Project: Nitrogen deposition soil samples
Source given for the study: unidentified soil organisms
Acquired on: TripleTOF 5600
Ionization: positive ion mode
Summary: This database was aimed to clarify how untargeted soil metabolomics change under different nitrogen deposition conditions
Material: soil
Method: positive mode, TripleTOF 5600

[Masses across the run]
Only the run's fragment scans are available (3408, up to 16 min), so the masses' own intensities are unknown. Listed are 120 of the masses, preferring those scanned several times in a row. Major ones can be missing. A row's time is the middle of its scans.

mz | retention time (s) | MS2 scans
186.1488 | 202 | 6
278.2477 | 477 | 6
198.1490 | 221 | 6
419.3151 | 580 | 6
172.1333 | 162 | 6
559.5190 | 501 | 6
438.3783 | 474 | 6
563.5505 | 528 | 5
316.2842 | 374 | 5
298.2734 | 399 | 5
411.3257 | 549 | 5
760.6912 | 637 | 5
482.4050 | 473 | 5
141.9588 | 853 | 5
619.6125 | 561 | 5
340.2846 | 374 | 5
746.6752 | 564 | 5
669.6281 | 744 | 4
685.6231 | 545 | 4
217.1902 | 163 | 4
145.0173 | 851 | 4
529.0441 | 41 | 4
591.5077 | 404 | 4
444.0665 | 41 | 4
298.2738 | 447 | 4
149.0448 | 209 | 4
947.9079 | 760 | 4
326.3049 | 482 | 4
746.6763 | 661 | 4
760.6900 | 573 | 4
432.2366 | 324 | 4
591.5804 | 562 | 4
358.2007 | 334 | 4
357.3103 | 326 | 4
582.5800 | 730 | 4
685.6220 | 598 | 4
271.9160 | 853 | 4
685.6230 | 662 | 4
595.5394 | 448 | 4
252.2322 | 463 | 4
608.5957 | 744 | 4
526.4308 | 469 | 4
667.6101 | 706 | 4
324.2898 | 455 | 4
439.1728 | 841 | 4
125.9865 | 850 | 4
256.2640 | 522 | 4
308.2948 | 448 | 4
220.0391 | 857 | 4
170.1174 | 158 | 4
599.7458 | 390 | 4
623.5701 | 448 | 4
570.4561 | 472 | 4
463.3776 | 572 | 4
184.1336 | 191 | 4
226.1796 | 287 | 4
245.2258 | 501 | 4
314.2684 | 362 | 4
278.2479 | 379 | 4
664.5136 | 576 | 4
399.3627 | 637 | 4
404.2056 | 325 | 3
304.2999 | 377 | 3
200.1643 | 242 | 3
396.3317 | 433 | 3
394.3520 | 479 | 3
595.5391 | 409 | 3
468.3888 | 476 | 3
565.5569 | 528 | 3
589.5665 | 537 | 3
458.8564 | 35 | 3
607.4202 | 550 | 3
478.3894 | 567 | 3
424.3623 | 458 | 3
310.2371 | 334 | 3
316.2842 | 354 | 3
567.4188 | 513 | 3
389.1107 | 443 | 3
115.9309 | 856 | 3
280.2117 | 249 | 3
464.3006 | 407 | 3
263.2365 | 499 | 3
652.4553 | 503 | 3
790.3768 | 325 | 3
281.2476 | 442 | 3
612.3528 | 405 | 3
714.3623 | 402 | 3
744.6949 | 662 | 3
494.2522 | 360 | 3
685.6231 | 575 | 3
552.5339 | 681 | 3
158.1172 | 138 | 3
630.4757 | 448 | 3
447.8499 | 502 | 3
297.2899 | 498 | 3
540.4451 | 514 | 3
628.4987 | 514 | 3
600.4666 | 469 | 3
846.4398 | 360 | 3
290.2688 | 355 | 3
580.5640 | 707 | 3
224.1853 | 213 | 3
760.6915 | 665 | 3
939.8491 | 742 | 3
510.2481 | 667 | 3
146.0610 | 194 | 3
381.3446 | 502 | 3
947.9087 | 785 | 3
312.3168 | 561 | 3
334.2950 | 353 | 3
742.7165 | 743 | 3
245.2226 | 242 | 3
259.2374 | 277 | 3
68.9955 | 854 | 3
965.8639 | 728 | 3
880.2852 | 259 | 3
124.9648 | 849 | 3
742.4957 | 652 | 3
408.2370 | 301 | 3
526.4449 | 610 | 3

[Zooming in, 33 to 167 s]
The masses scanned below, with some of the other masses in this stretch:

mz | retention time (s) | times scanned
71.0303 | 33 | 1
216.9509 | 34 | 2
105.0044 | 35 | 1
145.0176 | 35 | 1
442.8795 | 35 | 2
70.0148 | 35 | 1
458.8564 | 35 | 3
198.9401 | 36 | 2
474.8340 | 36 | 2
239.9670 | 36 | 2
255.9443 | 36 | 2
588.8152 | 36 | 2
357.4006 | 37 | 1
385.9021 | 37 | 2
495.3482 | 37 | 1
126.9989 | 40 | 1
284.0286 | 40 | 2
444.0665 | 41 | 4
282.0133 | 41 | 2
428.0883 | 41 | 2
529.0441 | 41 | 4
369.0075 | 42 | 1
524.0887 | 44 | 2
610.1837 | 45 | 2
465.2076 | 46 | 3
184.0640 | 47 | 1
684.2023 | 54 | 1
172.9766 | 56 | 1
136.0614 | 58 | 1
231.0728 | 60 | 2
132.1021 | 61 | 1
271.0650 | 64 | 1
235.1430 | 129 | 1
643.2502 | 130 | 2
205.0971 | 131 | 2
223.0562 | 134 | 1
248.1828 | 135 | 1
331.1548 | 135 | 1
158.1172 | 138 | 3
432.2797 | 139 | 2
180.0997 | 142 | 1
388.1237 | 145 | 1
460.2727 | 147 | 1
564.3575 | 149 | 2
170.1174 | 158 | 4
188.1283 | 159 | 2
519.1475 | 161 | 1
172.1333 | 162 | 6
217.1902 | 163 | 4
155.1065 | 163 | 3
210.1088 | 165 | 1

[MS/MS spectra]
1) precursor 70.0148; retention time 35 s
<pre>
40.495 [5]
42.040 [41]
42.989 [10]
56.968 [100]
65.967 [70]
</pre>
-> Likely inorganic or metal-containing ion. (p = 0.80)

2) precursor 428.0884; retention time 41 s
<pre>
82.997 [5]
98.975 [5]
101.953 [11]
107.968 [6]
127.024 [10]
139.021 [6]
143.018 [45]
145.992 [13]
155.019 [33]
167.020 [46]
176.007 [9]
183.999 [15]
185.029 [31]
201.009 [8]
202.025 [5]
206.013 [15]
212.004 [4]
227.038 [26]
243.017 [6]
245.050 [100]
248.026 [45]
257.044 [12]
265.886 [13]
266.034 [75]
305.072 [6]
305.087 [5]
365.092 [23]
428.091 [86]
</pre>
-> Precursor loses C6H10O5 to 266.034, C6H12O6 to 248.026. No confident formula. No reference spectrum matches.

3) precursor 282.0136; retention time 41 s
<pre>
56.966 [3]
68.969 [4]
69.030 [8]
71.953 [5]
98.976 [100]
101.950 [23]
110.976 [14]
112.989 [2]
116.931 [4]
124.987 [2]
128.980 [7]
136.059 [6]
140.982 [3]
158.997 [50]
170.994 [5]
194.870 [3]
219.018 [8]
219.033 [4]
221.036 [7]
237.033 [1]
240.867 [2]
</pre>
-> Precursor loses C6H12O6 to 101.950. Tentative formulas, best first: C6H14KNO7P+ 0.29. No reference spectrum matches.

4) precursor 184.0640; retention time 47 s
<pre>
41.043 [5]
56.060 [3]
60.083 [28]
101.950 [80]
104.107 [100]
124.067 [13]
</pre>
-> [M]+ of C5H14NO4S; best candidate, uncertain: choline sulfate, C[N+](C)(C)CCOS(=O)(=O)[O-]. Some main peaks are unassigned, so the spectrum may be mixed.

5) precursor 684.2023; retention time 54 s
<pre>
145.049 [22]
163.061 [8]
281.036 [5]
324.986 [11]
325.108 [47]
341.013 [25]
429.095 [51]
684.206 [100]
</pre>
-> Likely siloxane background ion. This scan alone may not settle the call. (p = 0.85)

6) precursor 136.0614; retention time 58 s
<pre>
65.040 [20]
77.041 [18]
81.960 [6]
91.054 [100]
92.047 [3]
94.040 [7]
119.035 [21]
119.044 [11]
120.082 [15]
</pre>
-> Composition C5H6N5+; not identified further. Some main peaks are unassigned, so the spectrum may be mixed.

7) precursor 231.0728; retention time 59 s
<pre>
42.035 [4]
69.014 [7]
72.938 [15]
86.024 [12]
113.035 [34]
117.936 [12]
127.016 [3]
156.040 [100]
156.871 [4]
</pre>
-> Likely formula C7H10N4O5 ([M+H]+, ion C7H11N4O5+). (p = 0.92).
Structure candidates for C7H10N4O5 [M+H]+, most likely first:
4,5-dimethoxy-7,9-dihydro-3H-purine-2,6,8-trione, COC12NC(=O)NC(=O)C1(OC)NC(=O)N2: 26%
COC1(C(=O)NC(N)=O)NC(=O)N(C)C1=O: 5%
not listed: 69%
Assigned peaks:
m/z 156.040 C5H6N3O3+ (loss of C2H5NO2)
m/z 113.035 C4H5N2O2+
m/z 86.024 C3H4NO2+

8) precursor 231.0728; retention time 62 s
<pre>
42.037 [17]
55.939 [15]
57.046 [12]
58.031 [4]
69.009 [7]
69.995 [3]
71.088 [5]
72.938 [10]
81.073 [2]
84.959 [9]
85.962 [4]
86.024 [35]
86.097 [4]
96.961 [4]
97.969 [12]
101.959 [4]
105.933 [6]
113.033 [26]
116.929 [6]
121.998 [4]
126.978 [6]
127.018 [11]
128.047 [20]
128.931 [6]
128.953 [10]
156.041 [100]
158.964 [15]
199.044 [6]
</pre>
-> Likely formula C7H10N4O5 ([M+H]+, ion C7H11N4O5+). This scan alone may not settle the call. (p = 0.90).
Structure candidates for C7H10N4O5 [M+H]+, most likely first:
4,5-dimethoxy-7,9-dihydro-3H-purine-2,6,8-trione, COC12NC(=O)NC(=O)C1(OC)NC(=O)N2: 24%
COC1(C(=O)NC(N)=O)NC(=O)N(C)C1=O: 4%
not listed: 72%
Assigned peaks:
m/z 156.041 C5H6N3O3+ (loss of C2H5NO2)
m/z 128.047 C4H6N3O2+
m/z 121.998 C4N3O2+
m/z 86.024 C3H4NO2+
m/z 69.009 C2HN2O+

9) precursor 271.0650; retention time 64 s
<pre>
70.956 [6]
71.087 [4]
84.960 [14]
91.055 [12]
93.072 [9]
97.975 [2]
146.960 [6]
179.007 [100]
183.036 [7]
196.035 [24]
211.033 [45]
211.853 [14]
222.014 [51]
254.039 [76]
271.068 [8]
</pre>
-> Precursor loses NH3 to 254.039. Fragments with one fitting formula: 91.055 C7H7+. Tentative formulas, best first: C10H12FN4O2S+ 0.08. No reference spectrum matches.

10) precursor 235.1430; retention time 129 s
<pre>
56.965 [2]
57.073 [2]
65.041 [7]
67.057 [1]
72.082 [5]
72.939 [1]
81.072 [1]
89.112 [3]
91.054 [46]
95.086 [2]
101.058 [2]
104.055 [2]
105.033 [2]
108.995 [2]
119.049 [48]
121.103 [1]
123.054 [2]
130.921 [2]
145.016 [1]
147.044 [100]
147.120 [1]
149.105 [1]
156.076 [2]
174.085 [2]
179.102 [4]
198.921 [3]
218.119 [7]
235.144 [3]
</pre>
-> [M+H]+ of C13H18N2O2; best candidate, uncertain: Coumaroyl putrescin, NCCCCNC(=O)C=Cc1ccc(O)cc1. (p = 0.61). Likely class: Cinnamic acids and derivatives.
Structure candidates for C13H18N2O2 [M+H]+, most likely first:
Coumaroyl putrescin, NCCCCNC(=O)C=Cc1ccc(O)cc1: 61%
not listed: 39%
Assigned peaks:
m/z 235.144 C13H19N2O2+ (precursor)
m/z 218.119 C13H16NO2+ (loss of NH3)
m/z 147.044 C9H7O2+ (loss of C4H12N2)
m/z 119.049 C8H7O+
m/z 91.054 C7H7+

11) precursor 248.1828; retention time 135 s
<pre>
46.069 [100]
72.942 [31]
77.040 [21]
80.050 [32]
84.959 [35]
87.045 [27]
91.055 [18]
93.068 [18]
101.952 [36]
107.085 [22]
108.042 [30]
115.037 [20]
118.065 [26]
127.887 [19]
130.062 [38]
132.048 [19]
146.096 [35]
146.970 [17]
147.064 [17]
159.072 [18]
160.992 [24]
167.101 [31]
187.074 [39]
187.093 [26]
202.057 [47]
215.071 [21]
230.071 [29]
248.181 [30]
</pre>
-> No confident formula. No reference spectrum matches.

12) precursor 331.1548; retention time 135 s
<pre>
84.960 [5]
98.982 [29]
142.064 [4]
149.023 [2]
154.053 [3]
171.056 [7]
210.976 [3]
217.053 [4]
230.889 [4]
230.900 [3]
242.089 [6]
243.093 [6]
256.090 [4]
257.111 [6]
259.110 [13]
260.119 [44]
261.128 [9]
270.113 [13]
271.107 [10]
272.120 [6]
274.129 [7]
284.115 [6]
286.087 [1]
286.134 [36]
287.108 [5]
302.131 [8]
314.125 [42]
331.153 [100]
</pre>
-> Tentative composition C20H19N4O+.

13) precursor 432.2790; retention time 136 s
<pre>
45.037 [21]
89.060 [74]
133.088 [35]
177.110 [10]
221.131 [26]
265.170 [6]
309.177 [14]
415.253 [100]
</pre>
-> Composition C18H42NO10+; not identified further. (p = 0.97).
Assigned peaks:
m/z 415.253 C18H39O10+ (loss of NH3)
m/z 89.060 C4H9O2+

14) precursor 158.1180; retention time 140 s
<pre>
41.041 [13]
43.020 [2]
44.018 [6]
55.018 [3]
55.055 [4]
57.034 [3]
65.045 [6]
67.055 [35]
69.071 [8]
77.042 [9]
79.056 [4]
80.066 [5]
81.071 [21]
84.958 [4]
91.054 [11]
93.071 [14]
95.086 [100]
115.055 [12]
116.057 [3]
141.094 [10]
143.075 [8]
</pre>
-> Composition C8H16NO2+; not identified further. (p = 1.00).
Assigned peaks:
m/z 95.086 C7H11+ (loss of CH5NO2)
m/z 91.054 C7H7+
m/z 81.071 C6H9+ (loss of C2H7NO2)
m/z 67.055 C5H7+ (loss of C3H9NO2)

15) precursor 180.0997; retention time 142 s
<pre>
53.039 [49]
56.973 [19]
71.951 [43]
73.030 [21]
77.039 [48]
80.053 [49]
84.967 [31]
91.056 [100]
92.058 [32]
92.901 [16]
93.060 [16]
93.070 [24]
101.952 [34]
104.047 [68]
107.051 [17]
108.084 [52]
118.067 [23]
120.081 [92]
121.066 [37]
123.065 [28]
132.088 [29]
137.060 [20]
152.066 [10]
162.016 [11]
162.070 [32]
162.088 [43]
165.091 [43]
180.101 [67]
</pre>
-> Composition C8H15NNaO2+; not identified further. Another ion of the same compound would help confirm this.

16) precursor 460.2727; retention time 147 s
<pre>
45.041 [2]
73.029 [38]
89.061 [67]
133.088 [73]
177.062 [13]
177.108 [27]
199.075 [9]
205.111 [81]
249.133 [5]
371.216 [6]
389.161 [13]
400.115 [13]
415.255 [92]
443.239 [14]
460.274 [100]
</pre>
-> Composition C19H42NO11+; not identified further. (p = 0.96).
Assigned peaks:
m/z 460.274 C19H42NO11+ (precursor)
m/z 415.255 C18H39O10+ (loss of CH3NO)
m/z 249.133 C11H21O6+
m/z 205.111 C12H15NO2+•
m/z 199.075 C13H11O2+
m/z 73.029 C3H5O2+

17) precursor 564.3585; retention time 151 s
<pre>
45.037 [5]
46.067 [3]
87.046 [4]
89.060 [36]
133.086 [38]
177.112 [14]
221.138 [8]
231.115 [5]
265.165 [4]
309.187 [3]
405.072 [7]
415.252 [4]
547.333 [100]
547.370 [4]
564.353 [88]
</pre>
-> [M+NH4]+ of C24H50O13. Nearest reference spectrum dodecaethylene glycol, OCCOCCOCCOCCOCCOCCOCCOCCOCCOCCOCCOCCO; the fit is partial, so an isomer is as likely.
Assigned peaks:
m/z 564.353 C24H54NO13+ (precursor)
m/z 547.333 C24H51O13+ (loss of NH3)
m/z 309.187 C21H25O2+
m/z 265.165 C12H25O6+
m/z 221.138 C10H21O5+
m/z 177.112 C8H17O4+
m/z 133.086 C6H13O3+
m/z 89.060 C4H9O2+

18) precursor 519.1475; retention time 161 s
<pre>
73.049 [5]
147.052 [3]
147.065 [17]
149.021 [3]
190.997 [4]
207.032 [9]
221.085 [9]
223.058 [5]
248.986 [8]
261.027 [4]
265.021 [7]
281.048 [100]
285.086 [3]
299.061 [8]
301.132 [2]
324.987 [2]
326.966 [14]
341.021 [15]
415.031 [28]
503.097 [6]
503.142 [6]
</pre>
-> Likely siloxane background ion. (p = 0.95)

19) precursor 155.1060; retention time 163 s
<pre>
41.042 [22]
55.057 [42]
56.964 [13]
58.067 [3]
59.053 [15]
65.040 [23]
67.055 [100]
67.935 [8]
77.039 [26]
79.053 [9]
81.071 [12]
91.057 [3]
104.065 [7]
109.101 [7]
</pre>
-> Likely formula C9H14O2 ([M+H]+, ion C9H15O2+). (p = 0.96).
Assigned peaks:
m/z 109.101 C8H13+ (loss of CH2O2)
m/z 81.071 C6H9+ (loss of C3H6O2)
m/z 77.039 C6H5+
m/z 67.055 C5H7+ (loss of C4H8O2)

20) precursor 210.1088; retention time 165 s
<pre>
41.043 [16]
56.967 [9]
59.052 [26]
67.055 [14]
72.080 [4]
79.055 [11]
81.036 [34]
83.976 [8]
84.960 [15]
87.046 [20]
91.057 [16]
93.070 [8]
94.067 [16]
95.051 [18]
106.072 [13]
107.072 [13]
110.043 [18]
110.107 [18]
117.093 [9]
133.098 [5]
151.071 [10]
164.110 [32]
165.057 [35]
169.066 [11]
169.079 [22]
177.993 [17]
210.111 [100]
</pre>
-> Tentative composition C9H17NNaO3+. Another ion of the same compound would help confirm this. Some main peaks are unassigned, so the spectrum may be mixed.

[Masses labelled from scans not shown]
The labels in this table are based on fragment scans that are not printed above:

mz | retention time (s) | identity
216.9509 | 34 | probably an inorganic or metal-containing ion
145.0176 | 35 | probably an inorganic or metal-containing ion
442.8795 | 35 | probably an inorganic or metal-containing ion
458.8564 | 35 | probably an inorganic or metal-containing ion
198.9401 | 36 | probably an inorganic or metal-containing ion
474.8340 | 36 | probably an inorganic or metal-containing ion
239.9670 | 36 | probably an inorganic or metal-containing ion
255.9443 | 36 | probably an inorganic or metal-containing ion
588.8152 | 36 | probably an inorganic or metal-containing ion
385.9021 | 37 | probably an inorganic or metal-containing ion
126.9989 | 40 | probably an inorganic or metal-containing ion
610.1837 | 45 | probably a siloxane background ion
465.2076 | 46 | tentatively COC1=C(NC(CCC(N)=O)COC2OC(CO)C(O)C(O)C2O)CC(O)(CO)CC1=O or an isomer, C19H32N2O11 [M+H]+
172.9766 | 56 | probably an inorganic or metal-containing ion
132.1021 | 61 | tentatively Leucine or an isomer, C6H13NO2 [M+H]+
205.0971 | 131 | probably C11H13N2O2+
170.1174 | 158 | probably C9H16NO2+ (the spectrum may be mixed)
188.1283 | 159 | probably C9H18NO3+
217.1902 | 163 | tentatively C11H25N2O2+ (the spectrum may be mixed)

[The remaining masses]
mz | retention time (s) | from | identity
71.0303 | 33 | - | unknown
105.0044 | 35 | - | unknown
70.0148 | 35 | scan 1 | probably an inorganic or metal-containing ion
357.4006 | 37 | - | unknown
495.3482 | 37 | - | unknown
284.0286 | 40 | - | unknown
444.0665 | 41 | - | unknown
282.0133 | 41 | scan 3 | unknown
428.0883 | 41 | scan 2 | unknown
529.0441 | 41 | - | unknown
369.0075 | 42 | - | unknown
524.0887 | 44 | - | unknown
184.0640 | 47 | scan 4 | tentatively choline sulfate, C5H14NO4S [M]+ (the spectrum may be mixed)
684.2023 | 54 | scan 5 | probably a siloxane background ion
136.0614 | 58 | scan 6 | probably C5H6N5+ (the spectrum may be mixed)
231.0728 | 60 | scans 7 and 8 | probably C7H10N4O5 [M+H]+
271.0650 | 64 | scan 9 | unknown
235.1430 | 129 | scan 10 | tentatively Coumaroyl putrescin, C13H18N2O2 [M+H]+
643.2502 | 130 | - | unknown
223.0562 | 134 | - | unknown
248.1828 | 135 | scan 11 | unknown
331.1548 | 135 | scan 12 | tentatively C20H19N4O+
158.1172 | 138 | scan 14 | C8H16NO2+
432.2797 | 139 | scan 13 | C18H42NO10+
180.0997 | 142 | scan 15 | probably C8H15NNaO2+
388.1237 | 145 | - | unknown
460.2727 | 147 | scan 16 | C19H42NO11+
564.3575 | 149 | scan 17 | tentatively dodecaethylene glycol or an isomer, C24H50O13 [M+NH4]+, usually a lab contaminant
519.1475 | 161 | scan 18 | probably a siloxane background ion
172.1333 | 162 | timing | probably [M+NH4]+ of the molecule that gives 155.1065 (C9H14O2)
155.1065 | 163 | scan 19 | probably C9H14O2 [M+H]+
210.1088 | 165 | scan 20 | tentatively C9H17NNaO3+ (the spectrum may be mixed)

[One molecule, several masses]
- At 163 s, 2 masses probably come from one molecule, C9H14O2: 155.1065 [M+H]+ and 172.1333 [M+NH4]+.